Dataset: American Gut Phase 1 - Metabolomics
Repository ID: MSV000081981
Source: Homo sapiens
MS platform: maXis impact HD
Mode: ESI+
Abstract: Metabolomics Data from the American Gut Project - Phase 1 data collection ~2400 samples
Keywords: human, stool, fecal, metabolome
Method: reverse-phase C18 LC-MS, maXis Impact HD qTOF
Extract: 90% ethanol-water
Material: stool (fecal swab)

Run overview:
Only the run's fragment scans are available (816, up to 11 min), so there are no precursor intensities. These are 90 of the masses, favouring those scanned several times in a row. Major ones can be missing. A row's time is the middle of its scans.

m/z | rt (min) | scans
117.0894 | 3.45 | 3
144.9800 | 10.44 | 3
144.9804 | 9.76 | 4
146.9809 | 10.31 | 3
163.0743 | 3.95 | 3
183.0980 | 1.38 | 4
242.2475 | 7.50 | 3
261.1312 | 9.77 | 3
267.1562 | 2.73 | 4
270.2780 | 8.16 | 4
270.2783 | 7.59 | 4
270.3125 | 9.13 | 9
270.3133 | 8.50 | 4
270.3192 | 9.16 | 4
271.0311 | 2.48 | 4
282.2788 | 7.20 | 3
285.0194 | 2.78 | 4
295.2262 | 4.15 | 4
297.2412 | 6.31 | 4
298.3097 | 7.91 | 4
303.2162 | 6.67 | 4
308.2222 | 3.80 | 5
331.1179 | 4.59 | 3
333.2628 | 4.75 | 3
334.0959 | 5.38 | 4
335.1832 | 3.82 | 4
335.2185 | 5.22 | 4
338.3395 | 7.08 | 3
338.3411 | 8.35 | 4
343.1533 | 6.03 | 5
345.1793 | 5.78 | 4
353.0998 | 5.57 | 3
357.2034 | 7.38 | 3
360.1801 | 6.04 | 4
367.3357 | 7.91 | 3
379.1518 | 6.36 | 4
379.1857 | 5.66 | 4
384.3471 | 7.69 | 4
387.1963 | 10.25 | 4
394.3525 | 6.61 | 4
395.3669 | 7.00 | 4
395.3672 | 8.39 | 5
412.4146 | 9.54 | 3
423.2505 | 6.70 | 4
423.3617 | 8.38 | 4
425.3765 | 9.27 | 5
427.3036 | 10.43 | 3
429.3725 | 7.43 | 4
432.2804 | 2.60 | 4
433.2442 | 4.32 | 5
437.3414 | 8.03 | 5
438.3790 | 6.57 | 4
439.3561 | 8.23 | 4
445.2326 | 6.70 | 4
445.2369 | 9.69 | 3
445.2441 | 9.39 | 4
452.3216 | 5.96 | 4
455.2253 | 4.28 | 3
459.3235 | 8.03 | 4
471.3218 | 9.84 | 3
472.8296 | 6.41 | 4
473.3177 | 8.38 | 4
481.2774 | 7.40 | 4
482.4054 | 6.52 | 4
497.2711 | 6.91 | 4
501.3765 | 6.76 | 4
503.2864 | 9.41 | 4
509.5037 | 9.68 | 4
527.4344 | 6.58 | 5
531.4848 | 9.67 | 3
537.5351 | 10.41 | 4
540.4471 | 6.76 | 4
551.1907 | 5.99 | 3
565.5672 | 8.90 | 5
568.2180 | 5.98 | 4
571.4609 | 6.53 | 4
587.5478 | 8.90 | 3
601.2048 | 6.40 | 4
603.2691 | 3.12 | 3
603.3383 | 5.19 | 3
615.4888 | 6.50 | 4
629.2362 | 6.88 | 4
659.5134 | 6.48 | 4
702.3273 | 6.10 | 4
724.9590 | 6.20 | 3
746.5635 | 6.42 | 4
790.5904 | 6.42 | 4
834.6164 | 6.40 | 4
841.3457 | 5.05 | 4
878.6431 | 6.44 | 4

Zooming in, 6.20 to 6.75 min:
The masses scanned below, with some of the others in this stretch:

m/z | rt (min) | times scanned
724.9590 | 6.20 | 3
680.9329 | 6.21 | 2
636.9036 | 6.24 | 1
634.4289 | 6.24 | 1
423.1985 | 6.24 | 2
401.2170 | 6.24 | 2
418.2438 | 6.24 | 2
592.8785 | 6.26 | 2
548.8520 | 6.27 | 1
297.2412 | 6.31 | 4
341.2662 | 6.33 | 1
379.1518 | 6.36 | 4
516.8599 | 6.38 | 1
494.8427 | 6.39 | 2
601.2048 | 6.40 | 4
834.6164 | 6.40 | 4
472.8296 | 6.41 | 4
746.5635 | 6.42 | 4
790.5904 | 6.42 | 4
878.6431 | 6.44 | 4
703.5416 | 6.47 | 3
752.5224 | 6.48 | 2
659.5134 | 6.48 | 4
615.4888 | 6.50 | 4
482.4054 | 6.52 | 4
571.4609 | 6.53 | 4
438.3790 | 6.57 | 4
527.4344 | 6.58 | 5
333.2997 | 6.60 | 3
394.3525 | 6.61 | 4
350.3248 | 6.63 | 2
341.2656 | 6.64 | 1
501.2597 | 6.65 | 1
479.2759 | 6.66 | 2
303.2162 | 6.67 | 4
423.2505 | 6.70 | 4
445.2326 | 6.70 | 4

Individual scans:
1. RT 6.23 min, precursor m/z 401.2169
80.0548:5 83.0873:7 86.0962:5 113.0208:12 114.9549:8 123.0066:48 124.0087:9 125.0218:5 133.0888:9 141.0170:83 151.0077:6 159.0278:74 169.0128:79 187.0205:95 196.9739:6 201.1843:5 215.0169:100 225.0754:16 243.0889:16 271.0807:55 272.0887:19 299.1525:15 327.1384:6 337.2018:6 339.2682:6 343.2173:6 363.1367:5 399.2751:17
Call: Likely formula C20H32O8 ([M+H]+, ion C20H33O8+). Confidence 0.94.
Assigned peaks: m/z 141.0170 C6H5O4+; m/z 159.0278 C6H7O5+; m/z 169.0128 C7H5O5+; m/z 201.1843 C12H25O2+; m/z 215.0169 C8H7O7+; m/z 225.0754 C11H13O5+; m/z 271.0807 C12H15O7+; m/z 272.0887 C12H16O7+•; m/z 337.2018 C19H29O5+ (CH2O2 + H2O lost)

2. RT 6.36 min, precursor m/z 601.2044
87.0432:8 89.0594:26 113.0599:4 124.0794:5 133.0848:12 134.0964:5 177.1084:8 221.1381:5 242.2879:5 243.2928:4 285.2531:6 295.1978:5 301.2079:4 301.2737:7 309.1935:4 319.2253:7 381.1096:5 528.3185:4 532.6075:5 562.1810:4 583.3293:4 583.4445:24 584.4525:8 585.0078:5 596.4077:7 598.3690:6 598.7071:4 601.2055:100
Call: By mass alone: 134.0964 C9H12N+, 113.0599 C6H9O2+, 89.0594 C4H9O2+, 87.0432 C4H7O2+. Possible markers: 89.0594 (polyethylene glycol unit). No formula scored well. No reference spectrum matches.

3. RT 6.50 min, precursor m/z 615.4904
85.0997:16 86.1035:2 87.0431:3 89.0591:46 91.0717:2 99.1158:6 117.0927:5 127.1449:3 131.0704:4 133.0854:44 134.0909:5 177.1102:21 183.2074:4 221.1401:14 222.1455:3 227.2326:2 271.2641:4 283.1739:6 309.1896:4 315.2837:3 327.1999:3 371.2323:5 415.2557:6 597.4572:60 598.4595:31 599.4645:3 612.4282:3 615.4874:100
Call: By mass alone: 131.0704 C6H11O3+, 99.1158 C7H15+, 89.0591 C4H9O2+. Possible markers: 89.0591 (polyethylene glycol unit). No formula scored well. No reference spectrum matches.

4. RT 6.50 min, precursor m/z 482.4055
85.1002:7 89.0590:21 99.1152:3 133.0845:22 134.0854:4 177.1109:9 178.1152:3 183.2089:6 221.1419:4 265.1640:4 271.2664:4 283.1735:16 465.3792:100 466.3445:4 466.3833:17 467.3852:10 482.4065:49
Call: Likely formula C25H52O7 ([M+NH4]+, ion C25H56NO7+). Confidence 0.88.
Assigned peaks: m/z 85.1002 C6H13+; m/z 265.1640 C12H25O6+; m/z 283.1735 C12H27O7+; m/z 465.3792 C25H53O7+ (NH3 lost); m/z 482.4065 C25H56NO7+ precursor
Possible structures for C25H52O7 [M+NH4]+ (probability): 0.33 CCCCCCCCCCCCCOCCOCCOCCOCCOCCOCCO; 0.15 CC(C)CCCCCCCCCCOCCOCCOCCOCCOCCOCCO; 0.52 something else

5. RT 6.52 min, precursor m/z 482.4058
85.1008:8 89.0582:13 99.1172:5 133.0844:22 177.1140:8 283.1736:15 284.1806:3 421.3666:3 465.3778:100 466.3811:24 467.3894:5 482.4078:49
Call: Precursor loses NH3 to 465.3778. By mass alone: 85.1008 C6H13+. No formula scored well. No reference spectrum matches.

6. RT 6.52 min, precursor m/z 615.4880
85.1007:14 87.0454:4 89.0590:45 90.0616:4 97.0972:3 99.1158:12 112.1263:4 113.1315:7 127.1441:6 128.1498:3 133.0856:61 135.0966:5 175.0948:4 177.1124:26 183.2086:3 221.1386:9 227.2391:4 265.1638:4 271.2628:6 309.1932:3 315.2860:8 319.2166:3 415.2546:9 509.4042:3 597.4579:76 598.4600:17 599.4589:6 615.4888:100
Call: By mass alone: 113.1315 C8H17+, 99.1158 C7H15+, 89.0590 C4H9O2+, 85.1007 C6H13+. Possible markers: 89.0590 (polyethylene glycol unit). No formula scored well. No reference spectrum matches.

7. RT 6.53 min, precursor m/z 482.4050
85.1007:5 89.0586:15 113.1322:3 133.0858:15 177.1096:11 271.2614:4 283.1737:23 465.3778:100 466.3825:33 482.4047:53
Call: Likely formula C25H52O7 ([M+NH4]+, ion C25H56NO7+). Confidence 0.90.
Assigned peaks: m/z 85.1007 C6H13+; m/z 283.1737 C12H27O7+; m/z 465.3778 C25H53O7+ (NH3 lost); m/z 482.4047 C25H56NO7+ precursor
Possible structures for C25H52O7 [M+NH4]+ (probability): 0.33 CCCCCCCCCCCCCOCCOCCOCCOCCOCCOCCO; 0.15 CC(C)CCCCCCCCCCOCCOCCOCCOCCOCCOCCO; 0.52 something else

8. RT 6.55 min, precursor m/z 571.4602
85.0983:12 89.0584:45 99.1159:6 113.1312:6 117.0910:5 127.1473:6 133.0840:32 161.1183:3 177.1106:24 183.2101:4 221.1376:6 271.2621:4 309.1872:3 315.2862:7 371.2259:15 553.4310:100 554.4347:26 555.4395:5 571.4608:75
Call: By mass alone: 127.1473 C9H19+, 117.0910 C6H13O2+, 99.1159 C7H15+. No formula scored well. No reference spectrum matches.

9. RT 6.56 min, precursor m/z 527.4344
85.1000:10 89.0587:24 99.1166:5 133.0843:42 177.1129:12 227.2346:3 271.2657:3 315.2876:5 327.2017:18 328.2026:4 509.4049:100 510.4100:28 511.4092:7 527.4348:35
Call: By mass alone: 89.0587 C4H9O2+, 85.1000 C6H13+. Possible markers: 89.0587 (polyethylene glycol unit). No formula scored well. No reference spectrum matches.

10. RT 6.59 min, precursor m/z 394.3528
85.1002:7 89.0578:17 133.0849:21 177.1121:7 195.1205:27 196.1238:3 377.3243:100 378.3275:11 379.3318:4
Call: Likely formula C21H44O5 ([M+NH4]+, ion C21H48NO5+). This scan alone may not settle the call. Confidence 0.88.
Assigned peaks: m/z 85.1002 C6H13+; m/z 377.3243 C21H45O5+ (NH3 lost)
Possible structures for C21H44O5 [M+NH4]+ (probability): 0.19 2-[2-[2-(2-tridecoxyethoxy)ethoxy]ethoxy]ethanol, CCCCCCCCCCCCCOCCOCCOCCOCCO; 0.08 2-[2-[2-[2-(11-methyldodecoxy)ethoxy]ethoxy]ethoxy]ethanol, CC(C)CCCCCCCCCCOCCOCCOCCOCCO; 0.03 CCCCCCCCCC(C)CCOCCOCCOCCOCCO (in silico); 0.70 something else

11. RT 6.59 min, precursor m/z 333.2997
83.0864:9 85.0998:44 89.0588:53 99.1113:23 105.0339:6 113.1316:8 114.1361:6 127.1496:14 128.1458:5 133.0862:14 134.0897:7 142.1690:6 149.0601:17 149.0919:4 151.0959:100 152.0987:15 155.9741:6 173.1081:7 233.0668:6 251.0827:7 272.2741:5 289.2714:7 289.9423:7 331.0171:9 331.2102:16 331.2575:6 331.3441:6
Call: [M+H]+ of C19H40O4; a weak lead is 2-[2-(2-tridecoxyethoxy)ethoxy]ethanol, CCCCCCCCCCCCCOCCOCCOCCO or something close to it. This scan alone may not settle the call. Confidence 0.52.
Assigned peaks: m/z 83.0864 C6H11+; m/z 113.1316 C8H17+; m/z 151.0959 C6H15O4+; m/z 289.2714 C17H37O3+ (C2H4O lost)

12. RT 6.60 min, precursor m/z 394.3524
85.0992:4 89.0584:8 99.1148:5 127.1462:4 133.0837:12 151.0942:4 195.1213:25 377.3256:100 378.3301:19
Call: Likely formula C21H44O5 ([M+NH4]+, ion C21H48NO5+). Confidence 0.89. Class: Organooxygen compounds. This scan alone may not settle the call.
Assigned peaks: m/z 195.1213 C8H19O5+; m/z 377.3256 C21H45O5+ (NH3 lost)
Possible structures for C21H44O5 [M+NH4]+ (probability): 0.19 2-[2-[2-(2-tridecoxyethoxy)ethoxy]ethoxy]ethanol, CCCCCCCCCCCCCOCCOCCOCCOCCO; 0.08 2-[2-[2-[2-(11-methyldodecoxy)ethoxy]ethoxy]ethoxy]ethanol, CC(C)CCCCCCCCCCOCCOCCOCCOCCO; 0.03 CCCCCCCCCC(C)CCOCCOCCOCCOCCO (in silico); 0.70 something else

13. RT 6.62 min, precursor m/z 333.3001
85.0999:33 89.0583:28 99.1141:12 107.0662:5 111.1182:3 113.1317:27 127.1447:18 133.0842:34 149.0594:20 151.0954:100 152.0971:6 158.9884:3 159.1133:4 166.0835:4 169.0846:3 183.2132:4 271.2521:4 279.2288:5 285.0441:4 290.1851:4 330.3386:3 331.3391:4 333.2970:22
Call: Composition C19H41O4+; not identified further. This scan alone may not settle the call.

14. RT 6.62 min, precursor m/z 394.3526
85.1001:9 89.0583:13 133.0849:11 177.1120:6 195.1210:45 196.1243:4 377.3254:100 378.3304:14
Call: Likely formula C21H44O5 ([M+NH4]+, ion C21H48NO5+). This scan alone may not settle the call. Confidence 0.91.
Assigned peaks: m/z 85.1001 C6H13+; m/z 377.3254 C21H45O5+ (NH3 lost)
Possible structures for C21H44O5 [M+NH4]+ (probability): 0.21 2-[2-[2-(2-tridecoxyethoxy)ethoxy]ethoxy]ethanol, CCCCCCCCCCCCCOCCOCCOCCOCCO; 0.09 2-[2-[2-[2-(11-methyldodecoxy)ethoxy]ethoxy]ethoxy]ethanol, CC(C)CCCCCCCCCCOCCOCCOCCOCCO; 0.03 CCCCCCCCCC(C)CCOCCOCCOCCOCCO (in silico); 0.67 something else

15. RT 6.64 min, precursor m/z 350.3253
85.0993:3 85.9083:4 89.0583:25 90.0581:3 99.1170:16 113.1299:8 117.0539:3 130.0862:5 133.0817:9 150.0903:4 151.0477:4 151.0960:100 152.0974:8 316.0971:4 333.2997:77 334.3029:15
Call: Comes out with scan 11, and together they fit one molecule, C19H40O4, as [M+H]+ there and [M+NH4]+ here. Going by this scan only: Precursor loses NH3 to 333.2997. By mass alone: 99.1170 C7H15+. No formula scored well. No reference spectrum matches.

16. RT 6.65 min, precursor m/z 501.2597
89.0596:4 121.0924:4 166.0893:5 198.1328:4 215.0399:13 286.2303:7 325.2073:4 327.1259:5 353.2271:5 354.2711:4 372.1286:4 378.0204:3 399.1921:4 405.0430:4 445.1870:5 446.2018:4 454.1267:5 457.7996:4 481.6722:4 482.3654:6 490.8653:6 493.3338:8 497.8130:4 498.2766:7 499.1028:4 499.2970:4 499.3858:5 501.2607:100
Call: By mass alone: 89.0596 C4H9O2+. Possible markers: 89.0596 (polyethylene glycol unit). No formula scored well. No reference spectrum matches.

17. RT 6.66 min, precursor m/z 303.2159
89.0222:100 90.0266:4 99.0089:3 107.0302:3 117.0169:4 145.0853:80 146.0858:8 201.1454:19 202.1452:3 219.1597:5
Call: By mass alone: 89.0222 C3H5O3+. Candidate ion formulas, none certain: C16H31O5+, score 0.46. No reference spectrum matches.

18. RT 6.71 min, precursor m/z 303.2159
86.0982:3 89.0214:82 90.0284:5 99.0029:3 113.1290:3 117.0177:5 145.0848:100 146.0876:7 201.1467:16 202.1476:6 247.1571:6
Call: Tentatively dibutyl 2-butoxybutanedioate, CCCCOC(=O)CC(OCCCC)C(=O)OCCCC (C16H30O5, [M+H]+). This scan alone may not settle the call. Confidence 0.64.
Assigned peaks: m/z 117.0177 C4H5O4+; m/z 145.0848 C7H13O3+
Possible structures for C16H30O5 [M+H]+ (probability): 0.64 dibutyl 2-butoxybutanedioate, CCCCOC(=O)CC(OCCCC)C(=O)OCCCC; 0.36 something else

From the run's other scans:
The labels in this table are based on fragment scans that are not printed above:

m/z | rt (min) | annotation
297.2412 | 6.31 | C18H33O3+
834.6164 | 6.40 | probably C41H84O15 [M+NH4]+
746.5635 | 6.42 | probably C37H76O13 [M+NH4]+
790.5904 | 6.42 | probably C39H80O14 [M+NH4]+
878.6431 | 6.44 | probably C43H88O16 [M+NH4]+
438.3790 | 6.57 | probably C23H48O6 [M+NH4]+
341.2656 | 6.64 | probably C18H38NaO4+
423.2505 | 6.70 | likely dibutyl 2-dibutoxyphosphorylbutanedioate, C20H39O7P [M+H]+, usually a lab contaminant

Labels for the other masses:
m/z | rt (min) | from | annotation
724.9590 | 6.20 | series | likely a PEG-type polymer or detergent, in a series 44.026 Da apart in neutral mass
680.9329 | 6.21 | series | likely a PEG-type polymer or detergent, in a series 44.026 Da apart in neutral mass
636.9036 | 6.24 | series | likely a PEG-type polymer or detergent, in a series 44.026 Da apart in neutral mass
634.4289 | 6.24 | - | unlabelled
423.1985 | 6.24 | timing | probably [M+Na]+ of the molecule that gives 401.2170 (C20H32O8)
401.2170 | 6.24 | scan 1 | probably C20H32O8 [M+H]+
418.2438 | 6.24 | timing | probably [M+NH4]+ of the molecule that gives 401.2170 (C20H32O8)
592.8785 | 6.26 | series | likely a PEG-type polymer or detergent, in a series 44.026 Da apart in neutral mass
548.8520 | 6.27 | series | likely a PEG-type polymer or detergent, in a series 44.026 Da apart in neutral mass
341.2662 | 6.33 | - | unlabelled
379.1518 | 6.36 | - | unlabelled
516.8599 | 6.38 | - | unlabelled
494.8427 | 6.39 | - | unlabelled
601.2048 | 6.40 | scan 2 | unlabelled
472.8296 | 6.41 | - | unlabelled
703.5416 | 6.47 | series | likely a PEG-type polymer or detergent, in a series 44.026 Da apart in neutral mass
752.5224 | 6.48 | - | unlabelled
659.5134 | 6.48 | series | likely a PEG-type polymer or detergent, in a series 44.026 Da apart in neutral mass
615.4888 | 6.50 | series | likely a PEG-type polymer or detergent, in a series 44.026 Da apart in neutral mass
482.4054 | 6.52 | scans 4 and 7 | probably C25H52O7 [M+NH4]+
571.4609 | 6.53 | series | likely a PEG-type polymer or detergent, in a series 44.026 Da apart in neutral mass
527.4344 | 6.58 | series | likely a PEG-type polymer or detergent, in a series 44.026 Da apart in neutral mass
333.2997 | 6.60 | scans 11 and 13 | tentatively 2-[2-(2-tridecoxyethoxy)ethoxy]ethanol or an isomer, C19H40O4 [M+H]+, usually a lab contaminant
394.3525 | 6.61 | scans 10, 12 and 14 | probably C21H44O5 [M+NH4]+
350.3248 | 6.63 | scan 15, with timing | probably [M+NH4]+ of the molecule that gives 333.2997 (tentatively 2-[2-(2-tridecoxyethoxy)ethoxy]ethanol or an isomer), usually a lab contaminant
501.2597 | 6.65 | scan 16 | unlabelled
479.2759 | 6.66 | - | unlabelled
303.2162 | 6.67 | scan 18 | tentatively dibutyl 2-butoxybutanedioate, C16H30O5 [M+H]+, usually a lab contaminant
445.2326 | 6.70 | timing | probably [M+Na]+ of the molecule that gives 423.2505 (likely dibutyl 2-dibutoxyphosphorylbutanedioate), usually a lab contaminant

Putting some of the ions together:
- At 6.24 min, 3 masses probably come from one molecule, C20H32O8: 401.2170 [M+H]+, 423.1985 [M+Na]+ and 418.2438 [M+NH4]+.
- At 6.60 min, 2 masses probably come from one molecule, tentatively 2-[2-(2-tridecoxyethoxy)ethoxy]ethanol or an isomer (C19H40O4), usually a lab contaminant: 333.2997 [M+H]+ and 350.3248 [M+NH4]+.
- At 6.70 min, 2 masses probably come from one molecule, likely dibutyl 2-dibutoxyphosphorylbutanedioate (C20H39O7P), usually a lab contaminant: 423.2505 [M+H]+ and 445.2326 [M+Na]+.